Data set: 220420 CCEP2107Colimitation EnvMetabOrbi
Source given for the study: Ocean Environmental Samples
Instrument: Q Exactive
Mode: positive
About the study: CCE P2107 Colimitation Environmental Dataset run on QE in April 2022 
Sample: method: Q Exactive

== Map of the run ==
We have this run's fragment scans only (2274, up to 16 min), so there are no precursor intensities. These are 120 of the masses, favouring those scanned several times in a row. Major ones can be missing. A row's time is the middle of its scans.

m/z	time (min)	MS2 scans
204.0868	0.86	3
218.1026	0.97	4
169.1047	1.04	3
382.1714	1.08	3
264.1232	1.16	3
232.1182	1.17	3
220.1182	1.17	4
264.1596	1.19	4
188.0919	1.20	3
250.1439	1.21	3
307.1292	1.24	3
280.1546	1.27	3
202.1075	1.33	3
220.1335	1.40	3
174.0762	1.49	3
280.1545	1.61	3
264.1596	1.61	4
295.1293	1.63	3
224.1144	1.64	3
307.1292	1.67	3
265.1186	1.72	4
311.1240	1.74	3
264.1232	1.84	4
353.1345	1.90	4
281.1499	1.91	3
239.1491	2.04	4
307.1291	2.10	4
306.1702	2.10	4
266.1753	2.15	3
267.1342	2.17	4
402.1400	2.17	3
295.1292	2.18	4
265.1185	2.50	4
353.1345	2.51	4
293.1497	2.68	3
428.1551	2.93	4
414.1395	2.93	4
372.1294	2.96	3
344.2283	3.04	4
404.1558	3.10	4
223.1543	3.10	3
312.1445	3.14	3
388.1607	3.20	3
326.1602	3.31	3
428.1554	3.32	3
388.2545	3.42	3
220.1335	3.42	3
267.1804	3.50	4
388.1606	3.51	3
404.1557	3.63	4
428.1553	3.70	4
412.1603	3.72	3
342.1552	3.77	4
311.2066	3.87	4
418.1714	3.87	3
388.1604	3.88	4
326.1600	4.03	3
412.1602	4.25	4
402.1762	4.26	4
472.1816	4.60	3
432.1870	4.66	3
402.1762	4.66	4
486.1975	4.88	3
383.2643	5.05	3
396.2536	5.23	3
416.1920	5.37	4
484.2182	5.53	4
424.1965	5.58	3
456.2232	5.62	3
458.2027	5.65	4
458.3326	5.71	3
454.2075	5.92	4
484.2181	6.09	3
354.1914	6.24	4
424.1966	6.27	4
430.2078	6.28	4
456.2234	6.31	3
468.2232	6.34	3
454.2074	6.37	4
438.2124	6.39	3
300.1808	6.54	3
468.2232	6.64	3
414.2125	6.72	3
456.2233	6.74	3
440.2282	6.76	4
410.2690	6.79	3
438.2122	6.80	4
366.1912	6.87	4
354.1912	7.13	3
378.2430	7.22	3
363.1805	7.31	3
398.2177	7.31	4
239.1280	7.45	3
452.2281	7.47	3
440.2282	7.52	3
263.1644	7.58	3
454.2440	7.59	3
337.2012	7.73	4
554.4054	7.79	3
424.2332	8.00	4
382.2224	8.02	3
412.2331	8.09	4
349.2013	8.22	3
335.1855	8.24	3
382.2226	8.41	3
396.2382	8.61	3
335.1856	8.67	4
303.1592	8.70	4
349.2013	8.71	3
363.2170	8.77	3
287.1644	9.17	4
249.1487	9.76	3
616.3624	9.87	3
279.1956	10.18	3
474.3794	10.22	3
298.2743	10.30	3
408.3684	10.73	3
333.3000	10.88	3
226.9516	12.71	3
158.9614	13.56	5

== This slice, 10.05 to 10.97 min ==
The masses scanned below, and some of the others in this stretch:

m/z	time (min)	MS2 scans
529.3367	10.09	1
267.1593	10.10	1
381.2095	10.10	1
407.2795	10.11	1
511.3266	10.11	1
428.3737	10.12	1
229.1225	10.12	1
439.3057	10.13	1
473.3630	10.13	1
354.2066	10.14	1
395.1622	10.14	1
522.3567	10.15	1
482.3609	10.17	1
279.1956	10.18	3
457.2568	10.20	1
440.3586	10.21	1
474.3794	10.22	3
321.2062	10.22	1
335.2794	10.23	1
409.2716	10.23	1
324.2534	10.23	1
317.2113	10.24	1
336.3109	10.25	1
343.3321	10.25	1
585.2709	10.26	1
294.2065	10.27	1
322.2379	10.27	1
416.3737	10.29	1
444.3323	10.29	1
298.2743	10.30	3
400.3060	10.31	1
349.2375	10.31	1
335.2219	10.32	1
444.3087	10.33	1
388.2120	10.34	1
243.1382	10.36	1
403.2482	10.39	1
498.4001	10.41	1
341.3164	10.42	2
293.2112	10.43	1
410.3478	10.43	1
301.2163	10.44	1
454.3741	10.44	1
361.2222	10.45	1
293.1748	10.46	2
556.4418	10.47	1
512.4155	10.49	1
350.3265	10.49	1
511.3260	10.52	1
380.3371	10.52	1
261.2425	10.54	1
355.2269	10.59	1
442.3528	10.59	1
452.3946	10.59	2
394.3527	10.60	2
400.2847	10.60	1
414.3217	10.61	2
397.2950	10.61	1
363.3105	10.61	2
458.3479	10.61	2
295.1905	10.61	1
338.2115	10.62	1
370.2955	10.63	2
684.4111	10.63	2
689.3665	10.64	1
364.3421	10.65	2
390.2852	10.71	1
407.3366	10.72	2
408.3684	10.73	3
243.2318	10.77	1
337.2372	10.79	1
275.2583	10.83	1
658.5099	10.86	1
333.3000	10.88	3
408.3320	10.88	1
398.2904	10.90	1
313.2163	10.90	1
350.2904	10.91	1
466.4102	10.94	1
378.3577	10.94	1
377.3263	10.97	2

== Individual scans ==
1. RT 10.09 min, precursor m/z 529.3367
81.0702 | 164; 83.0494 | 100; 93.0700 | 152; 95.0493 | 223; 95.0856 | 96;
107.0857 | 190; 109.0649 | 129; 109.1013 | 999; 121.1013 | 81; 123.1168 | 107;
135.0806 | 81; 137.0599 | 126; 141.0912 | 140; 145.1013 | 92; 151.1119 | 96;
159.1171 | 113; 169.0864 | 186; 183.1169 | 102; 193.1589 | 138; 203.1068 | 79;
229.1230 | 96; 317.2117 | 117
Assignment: The ion is C28H49O9+. This ion alone may not settle the call. Estimated probability 0.92.
Peak formulas, by exact mass:
- 81.0702 C6H9+
- 83.0494 C5H7O+
- 93.0700 C7H9+
- 95.0493 C6H7O+
- 95.0856 C7H11+
- 107.0857 C8H11+
- 109.0649 C7H9O+
- 109.1013 C8H13+
- 121.1013 C9H13+
- 123.1168 C9H15+
- 135.0806 C9H11O+
- 137.0599 C8H9O2+
- 141.0912 C8H13O2+
- 151.1119 C10H15O+
- 159.1171 C12H15+
- 169.0864 C9H13O3+
- 183.1169 C14H15+
- 193.1589 C13H21O+
- 203.1068 C13H15O2+
- 229.1230 C15H17O2+

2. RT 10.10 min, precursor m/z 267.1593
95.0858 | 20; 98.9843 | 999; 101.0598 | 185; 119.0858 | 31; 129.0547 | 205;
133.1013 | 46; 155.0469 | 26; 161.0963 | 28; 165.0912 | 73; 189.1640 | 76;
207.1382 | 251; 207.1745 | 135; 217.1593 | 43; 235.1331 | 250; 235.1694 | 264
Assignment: Likely formula C15H22O4 ([M+H]+, ion C15H23O4+).

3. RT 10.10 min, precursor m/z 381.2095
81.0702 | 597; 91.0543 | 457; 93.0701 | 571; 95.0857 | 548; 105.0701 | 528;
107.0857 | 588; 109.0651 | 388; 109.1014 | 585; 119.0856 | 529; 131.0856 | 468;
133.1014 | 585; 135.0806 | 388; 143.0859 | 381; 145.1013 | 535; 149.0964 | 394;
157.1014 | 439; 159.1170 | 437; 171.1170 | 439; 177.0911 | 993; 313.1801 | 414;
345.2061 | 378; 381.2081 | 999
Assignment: Ranked ion formulas (unconfirmed): C21H33O4S+, score 0.95. Under C21H33O4S+: fragment formulas: 345.2061 C21H29O4+, 313.1801 C20H25O3+, 177.0911 C11H13O2+, 171.1170 C13H15+, 159.1170 C12H15+, 157.1014 C12H13+, 149.0964 C10H13O+, 143.0859 C11H11+, 135.0806 C9H11O+, 133.1014 C10H13+, 131.0856 C10H11+, 119.0856 C9H11+, 109.1014 C8H13+, 109.0651 C7H9O+, 107.0857 C8H11+, 105.0701 C8H9+, 95.0857 C7H11+, 93.0701 C7H9+, 91.0543 C7H7+, 81.0702 C6H9+. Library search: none.

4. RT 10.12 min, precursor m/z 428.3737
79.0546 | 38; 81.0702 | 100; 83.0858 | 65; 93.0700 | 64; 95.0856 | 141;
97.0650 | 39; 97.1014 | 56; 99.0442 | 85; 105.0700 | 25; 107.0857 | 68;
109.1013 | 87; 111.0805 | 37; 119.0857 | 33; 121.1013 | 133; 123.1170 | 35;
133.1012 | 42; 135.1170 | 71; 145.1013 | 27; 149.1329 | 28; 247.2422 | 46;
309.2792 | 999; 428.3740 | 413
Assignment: The ion is C25H50NO4+. Estimated probability 0.91.
Peak formulas, by exact mass:
- 81.0702 C6H9+
- 83.0858 C6H11+
- 93.0700 C7H9+
- 95.0856 C7H11+
- 97.1014 C7H13+
- 99.0442 C5H7O2+
- 107.0857 C8H11+
- 109.1013 C8H13+
- 121.1013 C9H13+
- 133.1012 C10H13+
- 135.1170 C10H15+
- 309.2792 C20H37O2+
- 428.3740 precursor

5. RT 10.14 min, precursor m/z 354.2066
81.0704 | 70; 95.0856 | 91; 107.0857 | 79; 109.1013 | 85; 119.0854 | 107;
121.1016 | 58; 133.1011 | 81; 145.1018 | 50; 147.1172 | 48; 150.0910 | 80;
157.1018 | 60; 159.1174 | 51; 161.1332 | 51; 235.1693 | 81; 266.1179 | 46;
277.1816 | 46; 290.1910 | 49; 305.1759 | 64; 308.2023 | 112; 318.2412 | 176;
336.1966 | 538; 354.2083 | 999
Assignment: The ion is C22H28NO3+. Estimated probability 0.98.
Peak formulas, by exact mass:
- 81.0704 C6H9+
- 95.0856 C7H11+
- 107.0857 C8H11+
- 109.1013 C8H13+
- 119.0854 C9H11+
- 121.1016 C9H13+
- 133.1011 C10H13+
- 147.1172 C11H15+
- 150.0910 C9H12NO+
- 157.1018 C12H13+
- 159.1174 C12H15+
- 161.1332 C12H17+
- 235.1693 C15H23O2+
- 266.1179 C17H16NO2+
- 290.1910 C21H24N+
- 336.1966 C22H26NO2+
- 354.2083 precursor

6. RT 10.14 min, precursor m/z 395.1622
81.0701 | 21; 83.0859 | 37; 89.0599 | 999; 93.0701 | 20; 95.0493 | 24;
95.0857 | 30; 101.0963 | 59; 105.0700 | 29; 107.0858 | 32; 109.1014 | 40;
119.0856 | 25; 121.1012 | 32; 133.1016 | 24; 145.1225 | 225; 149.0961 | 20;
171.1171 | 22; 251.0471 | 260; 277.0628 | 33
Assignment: Likely formula C20H27O6P ([M+H]+, ion C20H28O6P+). This scan alone may not settle the call. Estimated probability 0.88.
Peak formulas, by exact mass:
- 89.0599 C4H9O2+
- 101.0963 C6H13O+
- 109.1014 C8H13+
- 145.1225 C8H17O2+
- 251.0471 C12H12O4P+
Chance of each structure for C20H27O6P [M+H]+:
- CCCCOCCOCCOP(=O)(Oc1ccccc1)Oc1ccccc1 (in silico): 0.16
- none of these: 0.84

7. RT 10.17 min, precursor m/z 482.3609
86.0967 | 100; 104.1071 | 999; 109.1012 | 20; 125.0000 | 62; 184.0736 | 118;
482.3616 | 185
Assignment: Probably LPC O-16:0, C24H52NO6P, as [M+H]+. Estimated probability 0.84.
Peak formulas, by exact mass:
- 86.0967 C5H12N+
- 104.1071 C5H14NO+
- 125.0000 C2H6O4P+
- 184.0736 C5H15NO4P+
- 482.3616 precursor

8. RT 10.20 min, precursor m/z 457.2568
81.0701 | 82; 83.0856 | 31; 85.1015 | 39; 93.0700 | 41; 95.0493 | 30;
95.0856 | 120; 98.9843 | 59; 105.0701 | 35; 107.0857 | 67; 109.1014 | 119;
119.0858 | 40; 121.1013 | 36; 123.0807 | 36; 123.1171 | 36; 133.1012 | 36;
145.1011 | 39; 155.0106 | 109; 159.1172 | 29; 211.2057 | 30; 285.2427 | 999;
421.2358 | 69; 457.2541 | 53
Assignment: Probably LPG 14:0, C20H41O9P, as [M+H]+. Estimated probability 0.86.
Peak formulas, by exact mass:
- 81.0701 C6H9+
- 93.0700 C7H9+
- 95.0856 C7H11+
- 98.9843 H4O4P+
- 107.0857 C8H11+
- 109.1014 C8H13+
- 119.0858 C9H11+
- 155.0106 C3H8O5P+
- 285.2427 C17H33O3+
- 421.2358 C20H38O7P+
- 457.2541 precursor

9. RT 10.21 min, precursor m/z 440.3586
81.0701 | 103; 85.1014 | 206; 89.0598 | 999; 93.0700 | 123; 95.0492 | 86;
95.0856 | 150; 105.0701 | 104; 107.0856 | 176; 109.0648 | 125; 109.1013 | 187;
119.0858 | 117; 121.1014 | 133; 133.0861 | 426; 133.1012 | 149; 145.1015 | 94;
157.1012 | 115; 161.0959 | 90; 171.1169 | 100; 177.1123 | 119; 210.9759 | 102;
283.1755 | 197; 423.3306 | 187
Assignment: Tentatively CCCCCCCCCCOCCOCCOCCOCCOCCOCCO or a related isomer (C22H46O7, [M+NH4]+). Estimated probability 0.50. Likely class: Organooxygen compounds.
Peak formulas, by exact mass:
- 81.0701 C6H9+
- 85.1014 C6H13+
- 89.0598 C4H9O2+
- 93.0700 C7H9+
- 95.0492 C6H7O+
- 95.0856 C7H11+
- 105.0701 C8H9+
- 107.0856 C8H11+
- 109.0648 C7H9O+
- 109.1013 C8H13+
- 119.0858 C9H11+
- 121.1014 C9H13+
- 133.0861 C6H13O3+
- 133.1012 C10H13+
- 157.1012 C12H13+
- 161.0959 C11H13O+
- 171.1169 C13H15+
- 177.1123 C8H17O4+
- 283.1755 C12H27O7+
Chance of each structure for C22H46O7 [M+NH4]+:
- CCCCCCCCCCOCCOCCOCCOCCOCCOCCO: 0.44
- CC(C)CCCCCCCOCCOCCOCCOCCOCCOCCO: 0.05
- none of these: 0.51

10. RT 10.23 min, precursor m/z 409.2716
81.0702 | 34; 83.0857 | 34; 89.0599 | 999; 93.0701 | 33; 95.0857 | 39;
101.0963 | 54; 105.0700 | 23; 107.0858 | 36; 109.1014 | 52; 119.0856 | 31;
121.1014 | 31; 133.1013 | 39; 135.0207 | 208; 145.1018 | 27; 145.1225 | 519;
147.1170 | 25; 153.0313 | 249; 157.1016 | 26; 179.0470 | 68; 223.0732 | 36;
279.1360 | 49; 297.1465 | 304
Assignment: Small ions: 145.1225 C8H17O2+, 109.1014 C8H13+, 101.0963 C6H13O+, 89.0599 C4H9O2+. Ranked ion formulas (unconfirmed): C20H42O6P+, score 0.34; C25H38NaO3+, score 0.11. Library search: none.

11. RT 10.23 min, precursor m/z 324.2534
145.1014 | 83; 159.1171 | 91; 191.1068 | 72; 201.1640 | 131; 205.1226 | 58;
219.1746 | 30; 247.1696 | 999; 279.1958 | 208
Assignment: Likely formula C19H30O3 ([M+NH4]+, ion C19H34NO3+). Estimated probability 0.88.
Peak formulas, by exact mass:
- 159.1171 C12H15+
- 247.1696 C16H23O2+
- 279.1958 C17H27O3+

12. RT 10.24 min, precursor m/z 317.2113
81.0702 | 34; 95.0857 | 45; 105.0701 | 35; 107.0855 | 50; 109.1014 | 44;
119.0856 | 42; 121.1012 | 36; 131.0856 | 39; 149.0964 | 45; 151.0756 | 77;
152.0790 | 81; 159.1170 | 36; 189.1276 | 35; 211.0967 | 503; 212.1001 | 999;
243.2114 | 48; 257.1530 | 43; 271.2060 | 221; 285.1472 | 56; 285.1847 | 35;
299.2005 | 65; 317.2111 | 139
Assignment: The ion is C20H29O3+. Much of the strong signal is not assigned to this ion.

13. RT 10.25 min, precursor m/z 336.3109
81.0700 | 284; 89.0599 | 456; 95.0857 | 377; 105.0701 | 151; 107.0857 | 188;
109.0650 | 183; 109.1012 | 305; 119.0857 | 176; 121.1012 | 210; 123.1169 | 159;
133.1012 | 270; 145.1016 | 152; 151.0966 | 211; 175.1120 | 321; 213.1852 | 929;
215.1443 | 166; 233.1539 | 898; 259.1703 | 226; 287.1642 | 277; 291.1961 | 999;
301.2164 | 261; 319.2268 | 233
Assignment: Best ion formula, uncertain: C18H42NO4+.

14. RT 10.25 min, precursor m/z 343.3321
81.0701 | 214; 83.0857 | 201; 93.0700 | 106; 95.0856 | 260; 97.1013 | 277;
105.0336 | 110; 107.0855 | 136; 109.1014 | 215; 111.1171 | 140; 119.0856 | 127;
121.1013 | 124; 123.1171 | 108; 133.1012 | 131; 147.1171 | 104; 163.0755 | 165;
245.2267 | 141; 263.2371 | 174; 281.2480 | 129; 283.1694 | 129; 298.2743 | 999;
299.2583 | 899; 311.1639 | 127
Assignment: Neutral losses: C2H7N to 298.2743. Small ions: 133.1012 C10H13+, 123.1171 C9H15+, 121.1013 C9H13+, 119.0856 C9H11+, 111.1171 C8H15+, 109.1014 C8H13+, 107.0855 C8H11+, 97.1013 C7H13+, 95.0856 C7H11+, 93.0700 C7H9+, 83.0857 C6H11+, 81.0701 C6H9+. Formula: undetermined. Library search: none.

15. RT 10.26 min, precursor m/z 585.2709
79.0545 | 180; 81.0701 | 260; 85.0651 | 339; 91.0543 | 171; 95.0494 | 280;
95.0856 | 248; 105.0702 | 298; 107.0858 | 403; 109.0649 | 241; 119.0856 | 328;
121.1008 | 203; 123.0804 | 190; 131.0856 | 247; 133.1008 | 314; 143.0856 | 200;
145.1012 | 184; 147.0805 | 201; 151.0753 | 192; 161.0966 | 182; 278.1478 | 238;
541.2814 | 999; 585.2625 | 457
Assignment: Likely formula C33H36N4O6 ([M+H]+, ion C33H37N4O6+). This scan alone may not settle the call. Estimated probability 0.70.
Peak formulas, by exact mass:
- 79.0545 C6H7+
- 81.0701 C6H9+
- 85.0651 C5H9O+
- 91.0543 C7H7+
- 95.0494 C6H7O+
- 95.0856 C7H11+
- 105.0702 C8H9+
- 107.0858 C8H11+
- 109.0649 C7H9O+
- 119.0856 C9H11+
- 121.1008 C9H13+
- 123.0804 C8H11O+
- 131.0856 C10H11+
- 133.1008 C10H13+
- 143.0856 C11H11+
- 147.0805 C10H11O+
- 151.0753 C9H11O2+
- 161.0966 C11H13O+
- 541.2814 C32H37N4O4+

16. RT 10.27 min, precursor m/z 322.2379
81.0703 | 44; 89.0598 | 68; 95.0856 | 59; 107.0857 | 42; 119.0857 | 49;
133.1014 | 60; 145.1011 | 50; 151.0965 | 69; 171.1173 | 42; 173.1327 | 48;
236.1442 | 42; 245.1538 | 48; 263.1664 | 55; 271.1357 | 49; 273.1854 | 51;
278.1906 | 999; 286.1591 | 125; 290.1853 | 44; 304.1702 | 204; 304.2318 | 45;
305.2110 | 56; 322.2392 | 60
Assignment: Likely formula C19H28O3 ([M+NH4]+, ion C19H32NO3+). Much of the strong signal is not assigned to this ion.

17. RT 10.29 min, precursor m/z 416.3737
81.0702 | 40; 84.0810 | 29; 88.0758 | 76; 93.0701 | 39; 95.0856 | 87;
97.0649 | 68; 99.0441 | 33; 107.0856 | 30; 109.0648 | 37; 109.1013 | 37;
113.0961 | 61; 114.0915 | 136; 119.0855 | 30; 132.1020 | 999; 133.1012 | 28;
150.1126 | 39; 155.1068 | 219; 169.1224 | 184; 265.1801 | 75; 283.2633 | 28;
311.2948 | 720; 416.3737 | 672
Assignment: Tentatively CCCCCCCCCCCCCCCCCC(=O)OCCN(CCO)CCO or a related isomer (C24H49NO4, [M+H]+). Estimated probability 0.60.
Peak formulas, by exact mass:
- 81.0702 C6H9+
- 88.0758 C4H10NO+
- 95.0856 C7H11+
- 97.0649 C6H9O+
- 113.0961 C7H13O+
- 114.0915 C6H12NO+
- 132.1020 C6H14NO2+
- 155.1068 C9H15O2+
- 169.1224 C10H17O2+
- 311.2948 C20H39O2+
- 416.3737 precursor

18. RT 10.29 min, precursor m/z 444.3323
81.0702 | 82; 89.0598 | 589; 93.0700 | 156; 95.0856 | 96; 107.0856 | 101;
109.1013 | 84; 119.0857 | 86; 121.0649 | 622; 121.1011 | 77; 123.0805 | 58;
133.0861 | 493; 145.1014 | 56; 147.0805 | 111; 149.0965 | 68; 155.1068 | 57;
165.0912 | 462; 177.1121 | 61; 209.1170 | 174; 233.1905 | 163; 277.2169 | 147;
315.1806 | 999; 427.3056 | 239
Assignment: [M+NH4]+ of C24H42O6; best candidate, uncertain: CC(C)(C)CC(C)(C)c1ccc(OCCOCCOCCOCCOCCO)cc1. Estimated probability 0.55.
Peak formulas, by exact mass:
- 81.0702 C6H9+
- 93.0700 C7H9+
- 95.0856 C7H11+
- 107.0856 C8H11+
- 109.1013 C8H13+
- 119.0857 C9H11+
- 121.0649 C8H9O+
- 121.1011 C9H13+
- 123.0805 C8H11O+
- 147.0805 C10H11O+
- 149.0965 C10H13O+
- 155.1068 C9H15O2+
- 165.0912 C10H13O2+
- 209.1170 C12H17O3+
- 233.1905 C16H25O+
- 315.1806 C16H27O6+
- 427.3056 C24H43O6+
Chance of each structure for C24H42O6 [M+NH4]+:
- CC(C)(C)CC(C)(C)c1ccc(OCCOCCOCCOCCOCCO)cc1: 0.55
- none of these: 0.45

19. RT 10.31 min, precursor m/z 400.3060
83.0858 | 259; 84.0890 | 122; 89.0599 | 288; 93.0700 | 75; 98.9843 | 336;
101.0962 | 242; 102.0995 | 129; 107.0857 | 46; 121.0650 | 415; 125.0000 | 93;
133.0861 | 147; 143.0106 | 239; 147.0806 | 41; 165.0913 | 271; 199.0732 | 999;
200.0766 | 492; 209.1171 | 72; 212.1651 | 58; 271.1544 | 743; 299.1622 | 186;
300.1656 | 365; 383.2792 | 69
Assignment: Likely formula C22H38O5 ([M+NH4]+, ion C22H42NO5+). Much of the strong signal is not assigned to this ion.

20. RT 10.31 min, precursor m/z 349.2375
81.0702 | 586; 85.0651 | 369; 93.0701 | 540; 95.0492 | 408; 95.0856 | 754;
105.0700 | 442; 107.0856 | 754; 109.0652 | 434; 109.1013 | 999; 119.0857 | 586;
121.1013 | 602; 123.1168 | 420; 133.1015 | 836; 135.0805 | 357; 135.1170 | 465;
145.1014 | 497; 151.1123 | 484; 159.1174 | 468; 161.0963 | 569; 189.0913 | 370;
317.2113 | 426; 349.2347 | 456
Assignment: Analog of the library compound (CC(=O)OCC(=CC(=O)O)CCC1=C(C)CC(=O)C2C(C)(C)CCCC12C); mass difference -27.9949, -CO. 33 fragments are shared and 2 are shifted. That gives C21H32O4 ([M+H]+). The formula is firmer than the structure.
Peak formulas, by exact mass:
- 81.0702 C6H9+
- 93.0701 C7H9+
- 95.0492 C6H7O+
- 95.0856 C7H11+
- 105.0700 C8H9+
- 107.0856 C8H11+
- 109.0652 C7H9O+
- 109.1013 C8H13+
- 119.0857 C9H11+
- 121.1013 C9H13+
- 123.1168 C9H15+
- 133.1015 C10H13+
- 135.0805 C9H11O+
- 135.1170 C10H15+
- 159.1174 C12H15+
- 161.0963 C11H13O+
- 189.0913 C12H13O2+
- 317.2113 C20H29O3+
- 349.2347 precursor

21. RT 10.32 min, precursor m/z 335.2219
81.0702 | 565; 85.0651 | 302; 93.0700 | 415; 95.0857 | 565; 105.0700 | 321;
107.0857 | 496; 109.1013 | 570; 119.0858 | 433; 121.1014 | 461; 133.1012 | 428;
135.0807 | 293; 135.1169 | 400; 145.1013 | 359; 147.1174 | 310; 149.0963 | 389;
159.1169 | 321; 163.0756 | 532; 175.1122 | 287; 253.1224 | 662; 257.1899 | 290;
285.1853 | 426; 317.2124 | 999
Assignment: Likely formula C20H30O4 ([M+H]+, ion C20H31O4+). Estimated probability 0.71.
Peak formulas, by exact mass:
- 81.0702 C6H9+
- 85.0651 C5H9O+
- 93.0700 C7H9+
- 95.0857 C7H11+
- 105.0700 C8H9+
- 107.0857 C8H11+
- 109.1013 C8H13+
- 119.0858 C9H11+
- 121.1014 C9H13+
- 133.1012 C10H13+
- 135.0807 C9H11O+
- 135.1169 C10H15+
- 147.1174 C11H15+
- 149.0963 C10H13O+
- 159.1169 C12H15+
- 163.0756 C10H11O2+
- 175.1122 C12H15O+
- 257.1899 C18H25O+
- 285.1853 C19H25O2+
- 317.2124 C20H29O3+

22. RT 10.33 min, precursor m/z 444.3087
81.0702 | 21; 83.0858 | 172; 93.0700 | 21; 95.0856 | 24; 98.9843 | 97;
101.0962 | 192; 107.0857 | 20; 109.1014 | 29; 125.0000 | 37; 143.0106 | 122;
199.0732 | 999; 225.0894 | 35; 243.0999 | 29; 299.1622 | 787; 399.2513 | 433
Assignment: Likely formula C20H43O7P ([M+NH4]+, ion C20H47NO7P+). Estimated probability 0.83.
Peak formulas, by exact mass:
- 83.0858 C6H11+
- 98.9843 H4O4P+
- 101.0962 C6H13O+
- 143.0106 C2H8O5P+
- 199.0732 C6H16O5P+
- 299.1622 C12H28O6P+
- 399.2513 C18H40O7P+
Chance of each structure for C20H43O7P [M+NH4]+:
- CCCCCCOCCOP(=O)(OCCOCCCC)OCCOCCCC (in silico): 0.10
- none of these: 0.90

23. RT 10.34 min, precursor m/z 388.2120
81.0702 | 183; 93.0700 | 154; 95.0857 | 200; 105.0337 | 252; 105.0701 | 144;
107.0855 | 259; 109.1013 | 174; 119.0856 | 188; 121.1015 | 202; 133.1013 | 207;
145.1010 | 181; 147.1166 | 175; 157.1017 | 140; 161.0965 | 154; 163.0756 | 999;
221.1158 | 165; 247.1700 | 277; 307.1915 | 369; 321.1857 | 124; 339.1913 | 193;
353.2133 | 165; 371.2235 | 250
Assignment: Best ion formula, uncertain: C22H30NO5+. Estimated probability 0.81.
Peak formulas, by exact mass:
- 81.0702 C6H9+
- 93.0700 C7H9+
- 95.0857 C7H11+
- 105.0337 C7H5O+
- 105.0701 C8H9+
- 107.0855 C8H11+
- 109.1013 C8H13+
- 119.0856 C9H11+
- 121.1015 C9H13+
- 133.1013 C10H13+
- 147.1166 C11H15+
- 157.1017 C12H13+
- 161.0965 C11H13O+
- 163.0756 C10H11O2+
- 247.1700 C16H23O2+
- 307.1915 C18H27O4+

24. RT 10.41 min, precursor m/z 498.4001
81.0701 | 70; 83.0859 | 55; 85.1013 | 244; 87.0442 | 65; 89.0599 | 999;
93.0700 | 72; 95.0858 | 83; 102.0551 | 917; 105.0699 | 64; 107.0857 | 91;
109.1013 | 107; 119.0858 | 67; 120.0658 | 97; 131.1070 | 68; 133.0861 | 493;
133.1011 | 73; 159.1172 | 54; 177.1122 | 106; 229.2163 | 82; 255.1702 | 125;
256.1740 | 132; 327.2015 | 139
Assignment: The ion is C25H56NO8+. Estimated probability 1.00. Likely class: Organooxygen compounds.
Peak formulas, by exact mass:
- 81.0701 C6H9+
- 83.0859 C6H11+
- 85.1013 C6H13+
- 87.0442 C4H7O2+
- 89.0599 C4H9O2+
- 93.0700 C7H9+
- 95.0858 C7H11+
- 105.0699 C8H9+
- 107.0857 C8H11+
- 109.1013 C8H13+
- 119.0858 C9H11+
- 131.1070 C7H15O2+
- 133.0861 C6H13O3+
- 133.1011 C10H13+
- 159.1172 C12H15+
- 177.1122 C8H17O4+
- 229.2163 C14H29O2+
- 327.2015 C14H31O8+

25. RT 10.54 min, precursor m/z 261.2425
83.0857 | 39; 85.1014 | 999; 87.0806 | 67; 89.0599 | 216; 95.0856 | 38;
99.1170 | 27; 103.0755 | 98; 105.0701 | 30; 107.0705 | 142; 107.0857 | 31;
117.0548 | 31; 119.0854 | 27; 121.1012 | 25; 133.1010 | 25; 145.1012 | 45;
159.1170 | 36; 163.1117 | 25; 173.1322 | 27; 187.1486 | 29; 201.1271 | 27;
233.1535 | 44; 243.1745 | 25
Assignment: The ion is C15H33O3+. This ion alone may not settle the call. Estimated probability 0.92.
Peak formulas, by exact mass:
- 85.1014 C6H13+
- 87.0806 C5H11O+
- 103.0755 C5H11O2+
- 107.0705 C4H11O3+

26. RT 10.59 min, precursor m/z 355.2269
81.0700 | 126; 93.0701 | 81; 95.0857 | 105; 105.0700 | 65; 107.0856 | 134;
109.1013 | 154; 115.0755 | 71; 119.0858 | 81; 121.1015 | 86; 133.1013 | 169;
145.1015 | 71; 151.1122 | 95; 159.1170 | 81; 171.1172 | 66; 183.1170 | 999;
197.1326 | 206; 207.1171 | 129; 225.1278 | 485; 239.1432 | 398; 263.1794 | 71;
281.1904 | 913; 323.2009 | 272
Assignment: The ion is C23H31O3+. Estimated probability 1.00.
Peak formulas, by exact mass:
- 81.0700 C6H9+
- 93.0701 C7H9+
- 95.0857 C7H11+
- 105.0700 C8H9+
- 107.0856 C8H11+
- 109.1013 C8H13+
- 115.0755 C6H11O2+
- 119.0858 C9H11+
- 121.1015 C9H13+
- 133.1013 C10H13+
- 151.1122 C10H15O+
- 159.1170 C12H15+
- 171.1172 C13H15+
- 183.1170 C14H15+
- 197.1326 C15H17+
- 207.1171 C16H15+
- 225.1278 C16H17O+
- 239.1432 C17H19O+
- 263.1794 C20H23+
- 281.1904 C20H25O+
- 323.2009 C22H27O2+

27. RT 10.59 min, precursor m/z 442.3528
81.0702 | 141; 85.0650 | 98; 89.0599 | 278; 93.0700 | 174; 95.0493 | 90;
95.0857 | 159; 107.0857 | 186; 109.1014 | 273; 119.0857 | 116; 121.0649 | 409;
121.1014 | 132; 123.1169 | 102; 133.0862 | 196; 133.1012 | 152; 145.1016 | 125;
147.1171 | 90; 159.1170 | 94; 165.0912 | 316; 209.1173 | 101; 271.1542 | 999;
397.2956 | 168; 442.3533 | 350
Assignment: The ion is C25H48NO5+. Estimated probability 0.99.
Peak formulas, by exact mass:
- 81.0702 C6H9+
- 85.0650 C5H9O+
- 93.0700 C7H9+
- 95.0493 C6H7O+
- 95.0857 C7H11+
- 107.0857 C8H11+
- 109.1014 C8H13+
- 119.0857 C9H11+
- 121.0649 C8H9O+
- 121.1014 C9H13+
- 123.1169 C9H15+
- 133.1012 C10H13+
- 147.1171 C11H15+
- 159.1170 C12H15+
- 165.0912 C10H13O2+
- 209.1173 C12H17O3+
- 271.1542 C14H23O5+
- 397.2956 C23H41O5+
- 442.3533 precursor

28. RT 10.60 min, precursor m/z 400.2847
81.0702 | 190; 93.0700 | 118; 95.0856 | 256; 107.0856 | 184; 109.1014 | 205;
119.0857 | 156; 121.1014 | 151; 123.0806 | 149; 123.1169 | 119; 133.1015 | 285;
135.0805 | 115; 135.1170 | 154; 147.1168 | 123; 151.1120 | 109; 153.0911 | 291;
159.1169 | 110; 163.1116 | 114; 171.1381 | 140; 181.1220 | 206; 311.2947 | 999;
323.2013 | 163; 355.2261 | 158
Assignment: Neutral losses: C2H7N to 355.2261. Small ions: 171.1381 C10H19O2+, 163.1116 C11H15O+, 159.1169 C12H15+, 153.0911 C9H13O2+, 151.1120 C10H15O+, 147.1168 C11H15+, 135.1170 C10H15+, 135.0805 C9H11O+, 133.1015 C10H13+, 123.1169 C9H15+, 123.0806 C8H11O+, 121.1014 C9H13+, 119.0857 C9H11+, 109.1014 C8H13+, 107.0856 C8H11+, 95.0856 C7H11+, 93.0700 C7H9+, 81.0702 C6H9+. Formula: undetermined. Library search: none.

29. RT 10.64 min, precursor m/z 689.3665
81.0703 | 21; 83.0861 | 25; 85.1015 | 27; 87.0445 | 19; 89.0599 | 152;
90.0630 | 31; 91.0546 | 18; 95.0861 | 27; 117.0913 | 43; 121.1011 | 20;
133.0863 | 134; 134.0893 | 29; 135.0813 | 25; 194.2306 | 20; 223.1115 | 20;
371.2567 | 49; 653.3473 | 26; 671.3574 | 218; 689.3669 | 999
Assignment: Likely formula C39H54O9 ([M+Na]+, ion C39H54NaO9+). This ion alone may not settle the call. Estimated probability 0.91.
Peak formulas, by exact mass:
- 81.0703 C6H9+
- 83.0861 C6H11+
- 85.1015 C6H13+
- 87.0445 C4H7O2+
- 91.0546 C7H7+
- 95.0861 C7H11+
- 117.0913 C6H13O2+
- 121.1011 C9H13+
- 135.0813 C9H11O+
- 223.1115 C16H15O+
- 371.2567 C22H36NaO3+
- 671.3574 C39H52NaO8+
- 689.3669 precursor

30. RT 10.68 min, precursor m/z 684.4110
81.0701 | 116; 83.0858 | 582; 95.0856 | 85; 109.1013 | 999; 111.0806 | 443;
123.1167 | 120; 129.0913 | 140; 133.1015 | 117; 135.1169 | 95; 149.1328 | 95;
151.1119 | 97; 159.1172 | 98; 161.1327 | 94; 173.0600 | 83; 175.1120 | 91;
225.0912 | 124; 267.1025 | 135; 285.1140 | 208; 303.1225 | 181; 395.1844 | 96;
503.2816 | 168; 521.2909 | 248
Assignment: Appears at about the same time as scan 29, and the two masses fit one molecule, C39H54O9, as [M+Na]+ there and [M+NH4]+ here. The ion is then C39H58NO9+.
Peak formulas, by exact mass:
- 81.0701 C6H9+
- 83.0858 C6H11+
- 95.0856 C7H11+
- 109.1013 C8H13+
- 111.0806 C7H11O+
- 123.1167 C9H15+
- 129.0913 C7H13O2+
- 133.1015 C10H13+
- 135.1169 C10H15+
- 149.1328 C11H17+
- 151.1119 C10H15O+
- 159.1172 C12H15+
- 161.1327 C12H17+
- 173.0600 C11H9O2+
- 175.1120 C12H15O+
- 225.0912 C15H13O2+
- 267.1025 C17H15O3+
- 303.1225 C17H19O5+
- 521.2909 C32H41O6+

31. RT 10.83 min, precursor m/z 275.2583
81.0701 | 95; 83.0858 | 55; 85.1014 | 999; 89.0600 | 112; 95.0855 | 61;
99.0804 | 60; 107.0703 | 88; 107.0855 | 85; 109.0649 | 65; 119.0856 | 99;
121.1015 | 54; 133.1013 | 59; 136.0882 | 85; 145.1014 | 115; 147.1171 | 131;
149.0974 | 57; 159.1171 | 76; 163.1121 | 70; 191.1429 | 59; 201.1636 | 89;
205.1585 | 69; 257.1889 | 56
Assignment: Likely formula C16H34O3 ([M+H]+, ion C16H35O3+). Estimated probability 0.94. Likely class: Organooxygen compounds.
Peak formulas, by exact mass:
- 81.0701 C6H9+
- 83.0858 C6H11+
- 85.1014 C6H13+
- 95.0855 C7H11+
- 99.0804 C6H11O+
- 107.0703 C4H11O3+
- 107.0855 C8H11+
- 121.1015 C9H13+

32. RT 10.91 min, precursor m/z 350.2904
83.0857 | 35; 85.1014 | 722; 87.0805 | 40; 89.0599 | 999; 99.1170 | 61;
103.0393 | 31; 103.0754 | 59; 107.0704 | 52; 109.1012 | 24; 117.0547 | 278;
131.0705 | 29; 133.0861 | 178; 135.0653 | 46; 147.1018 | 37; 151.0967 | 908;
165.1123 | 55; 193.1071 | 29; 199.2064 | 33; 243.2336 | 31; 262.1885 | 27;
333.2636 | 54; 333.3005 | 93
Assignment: Likely formula C18H36O5 ([M+NH4]+, ion C18H40NO5+). Estimated probability 0.93.
Peak formulas, by exact mass:
- 85.1014 C6H13+
- 87.0805 C5H11O+
- 99.1170 C7H15+
- 103.0754 C5H11O2+
- 107.0704 C4H11O3+
- 117.0547 C5H9O3+
- 135.0653 C5H11O4+
- 151.0967 C6H15O4+
- 165.1123 C7H17O4+
- 333.2636 C18H37O5+
Chance of each structure for C18H36O5 [M+NH4]+:
- CCCCCCCCCCCOCCOCCOCC(=O)OC (in silico): 0.08
- CCCCCCCCCCCOCCOCCOCCOC=O (in silico): 0.04
- none of these: 0.88

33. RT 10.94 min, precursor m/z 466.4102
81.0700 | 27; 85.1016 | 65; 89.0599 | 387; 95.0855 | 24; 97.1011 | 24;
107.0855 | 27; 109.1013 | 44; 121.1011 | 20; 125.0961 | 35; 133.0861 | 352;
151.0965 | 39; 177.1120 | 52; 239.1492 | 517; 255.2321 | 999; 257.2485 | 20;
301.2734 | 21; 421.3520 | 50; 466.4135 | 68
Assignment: Likely formula C25H52O6 ([M+NH4]+, ion C25H56NO6+). Estimated probability 0.94.
Peak formulas, by exact mass:
- 85.1016 C6H13+
- 109.1013 C8H13+
- 239.1492 C10H23O6+
- 255.2321 C16H31O2+
- 421.3520 C23H49O6+
- 466.4135 precursor
Chance of each structure for C25H52O6 [M+NH4]+:
- CCCCCCCCCCCCCCCOCCOCCOCCOCCOCCO: 0.44
- none of these: 0.56

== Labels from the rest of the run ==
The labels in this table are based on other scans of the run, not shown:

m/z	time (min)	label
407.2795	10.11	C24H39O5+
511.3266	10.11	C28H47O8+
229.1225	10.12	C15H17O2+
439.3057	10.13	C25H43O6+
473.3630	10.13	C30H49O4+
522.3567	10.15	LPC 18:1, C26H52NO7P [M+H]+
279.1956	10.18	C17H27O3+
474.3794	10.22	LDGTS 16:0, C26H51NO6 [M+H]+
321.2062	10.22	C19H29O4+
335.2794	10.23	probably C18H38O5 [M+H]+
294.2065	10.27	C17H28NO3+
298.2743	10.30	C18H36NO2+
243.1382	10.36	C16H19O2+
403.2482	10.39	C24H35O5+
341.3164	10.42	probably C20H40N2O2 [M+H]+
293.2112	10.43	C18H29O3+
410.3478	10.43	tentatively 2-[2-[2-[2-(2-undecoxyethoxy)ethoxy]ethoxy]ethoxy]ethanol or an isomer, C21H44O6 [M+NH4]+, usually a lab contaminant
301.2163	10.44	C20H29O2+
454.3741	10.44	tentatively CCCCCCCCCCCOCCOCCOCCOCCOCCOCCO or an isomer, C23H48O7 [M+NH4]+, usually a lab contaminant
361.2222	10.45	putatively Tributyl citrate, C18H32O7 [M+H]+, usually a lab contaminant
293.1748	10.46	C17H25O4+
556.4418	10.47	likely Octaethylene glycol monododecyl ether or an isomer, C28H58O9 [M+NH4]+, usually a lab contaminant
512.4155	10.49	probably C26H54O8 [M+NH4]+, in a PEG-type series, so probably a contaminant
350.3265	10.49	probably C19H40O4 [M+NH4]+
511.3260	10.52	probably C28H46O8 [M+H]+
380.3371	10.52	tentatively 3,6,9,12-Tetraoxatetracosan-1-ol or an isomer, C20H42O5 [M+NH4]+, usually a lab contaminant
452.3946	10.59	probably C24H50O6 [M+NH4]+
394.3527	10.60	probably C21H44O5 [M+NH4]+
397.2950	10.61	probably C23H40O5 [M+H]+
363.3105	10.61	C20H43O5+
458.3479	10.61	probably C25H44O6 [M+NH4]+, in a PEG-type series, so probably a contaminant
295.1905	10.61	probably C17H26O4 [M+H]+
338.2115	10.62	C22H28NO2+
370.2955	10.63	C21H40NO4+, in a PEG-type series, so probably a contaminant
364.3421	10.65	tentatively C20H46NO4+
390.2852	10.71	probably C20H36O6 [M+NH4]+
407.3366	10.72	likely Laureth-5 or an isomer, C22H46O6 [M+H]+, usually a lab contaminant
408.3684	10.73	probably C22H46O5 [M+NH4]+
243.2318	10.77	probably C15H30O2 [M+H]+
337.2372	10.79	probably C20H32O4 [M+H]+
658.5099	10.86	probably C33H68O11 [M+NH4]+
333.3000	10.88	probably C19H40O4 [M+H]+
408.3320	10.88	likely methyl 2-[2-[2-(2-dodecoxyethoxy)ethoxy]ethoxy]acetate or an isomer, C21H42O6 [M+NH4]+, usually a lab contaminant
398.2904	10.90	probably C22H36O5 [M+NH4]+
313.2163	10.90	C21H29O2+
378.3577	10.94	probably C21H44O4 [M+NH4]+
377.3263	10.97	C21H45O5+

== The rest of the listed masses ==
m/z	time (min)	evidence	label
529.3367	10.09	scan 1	probably C28H49O9+
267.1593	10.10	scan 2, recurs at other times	probably C15H22O4 [M+H]+ (perhaps background, or a peak's tail)
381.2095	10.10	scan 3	not assigned
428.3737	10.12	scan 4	C25H50NO4+
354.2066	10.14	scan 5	C22H28NO3+
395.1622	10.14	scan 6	probably C20H27O6P [M+H]+
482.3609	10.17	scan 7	likely LPC O-16:0, C24H52NO6P [M+H]+
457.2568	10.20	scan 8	likely LPG 14:0, C20H41O9P [M+H]+
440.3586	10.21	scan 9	tentatively CCCCCCCCCCOCCOCCOCCOCCOCCOCCO or an isomer, C22H46O7 [M+NH4]+, usually a lab contaminant
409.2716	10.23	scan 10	not assigned
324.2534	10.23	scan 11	probably C19H30O3 [M+NH4]+
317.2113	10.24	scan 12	probably C20H29O3+ (the spectrum may be mixed)
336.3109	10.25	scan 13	tentatively C18H42NO4+, in a PEG-type series, so probably a contaminant
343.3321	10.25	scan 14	not assigned
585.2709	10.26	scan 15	probably C33H36N4O6 [M+H]+
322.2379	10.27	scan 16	probably C19H28O3 [M+NH4]+ (the spectrum may be mixed)
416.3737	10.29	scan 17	tentatively CCCCCCCCCCCCCCCCCC(=O)OCCN(CCO)CCO or an isomer, C24H49NO4 [M+H]+, usually a lab contaminant
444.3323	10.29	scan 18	tentatively CC(C)(C)CC(C)(C)c1ccc(OCCOCCOCCOCCOCCO)cc1, C24H42O6 [M+NH4]+, usually a lab contaminant
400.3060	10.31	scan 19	probably C22H38O5 [M+NH4]+ (the spectrum may be mixed)
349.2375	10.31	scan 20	probably C21H32O4 [M+H]+
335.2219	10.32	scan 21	probably C20H30O4 [M+H]+
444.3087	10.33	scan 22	probably C20H43O7P [M+NH4]+
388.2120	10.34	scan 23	tentatively C22H30NO5+
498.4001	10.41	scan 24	C25H56NO8+
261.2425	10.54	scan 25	probably C15H33O3+
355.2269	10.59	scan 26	C23H31O3+
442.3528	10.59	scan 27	C25H48NO5+
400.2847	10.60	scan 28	not assigned
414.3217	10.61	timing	probably [M+NH4]+ of the molecule that gives 397.2950 (C23H40O5)
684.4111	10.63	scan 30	probably C39H54O9 [M+NH4]+
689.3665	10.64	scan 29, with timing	probably [M+Na]+ of the molecule that gives 684.4111 (C39H54O9)
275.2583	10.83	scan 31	probably C16H34O3 [M+H]+
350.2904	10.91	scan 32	probably C18H36O5 [M+NH4]+
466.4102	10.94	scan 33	probably C25H52O6 [M+NH4]+

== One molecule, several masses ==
- At 10.61 min, 2 masses probably come from one molecule, C23H40O5: 397.2950 [M+H]+ and 414.3217 [M+NH4]+.
- At 10.63 min, 2 masses probably come from one molecule, C39H54O9: 684.4111 [M+NH4]+ and 689.3665 [M+Na]+.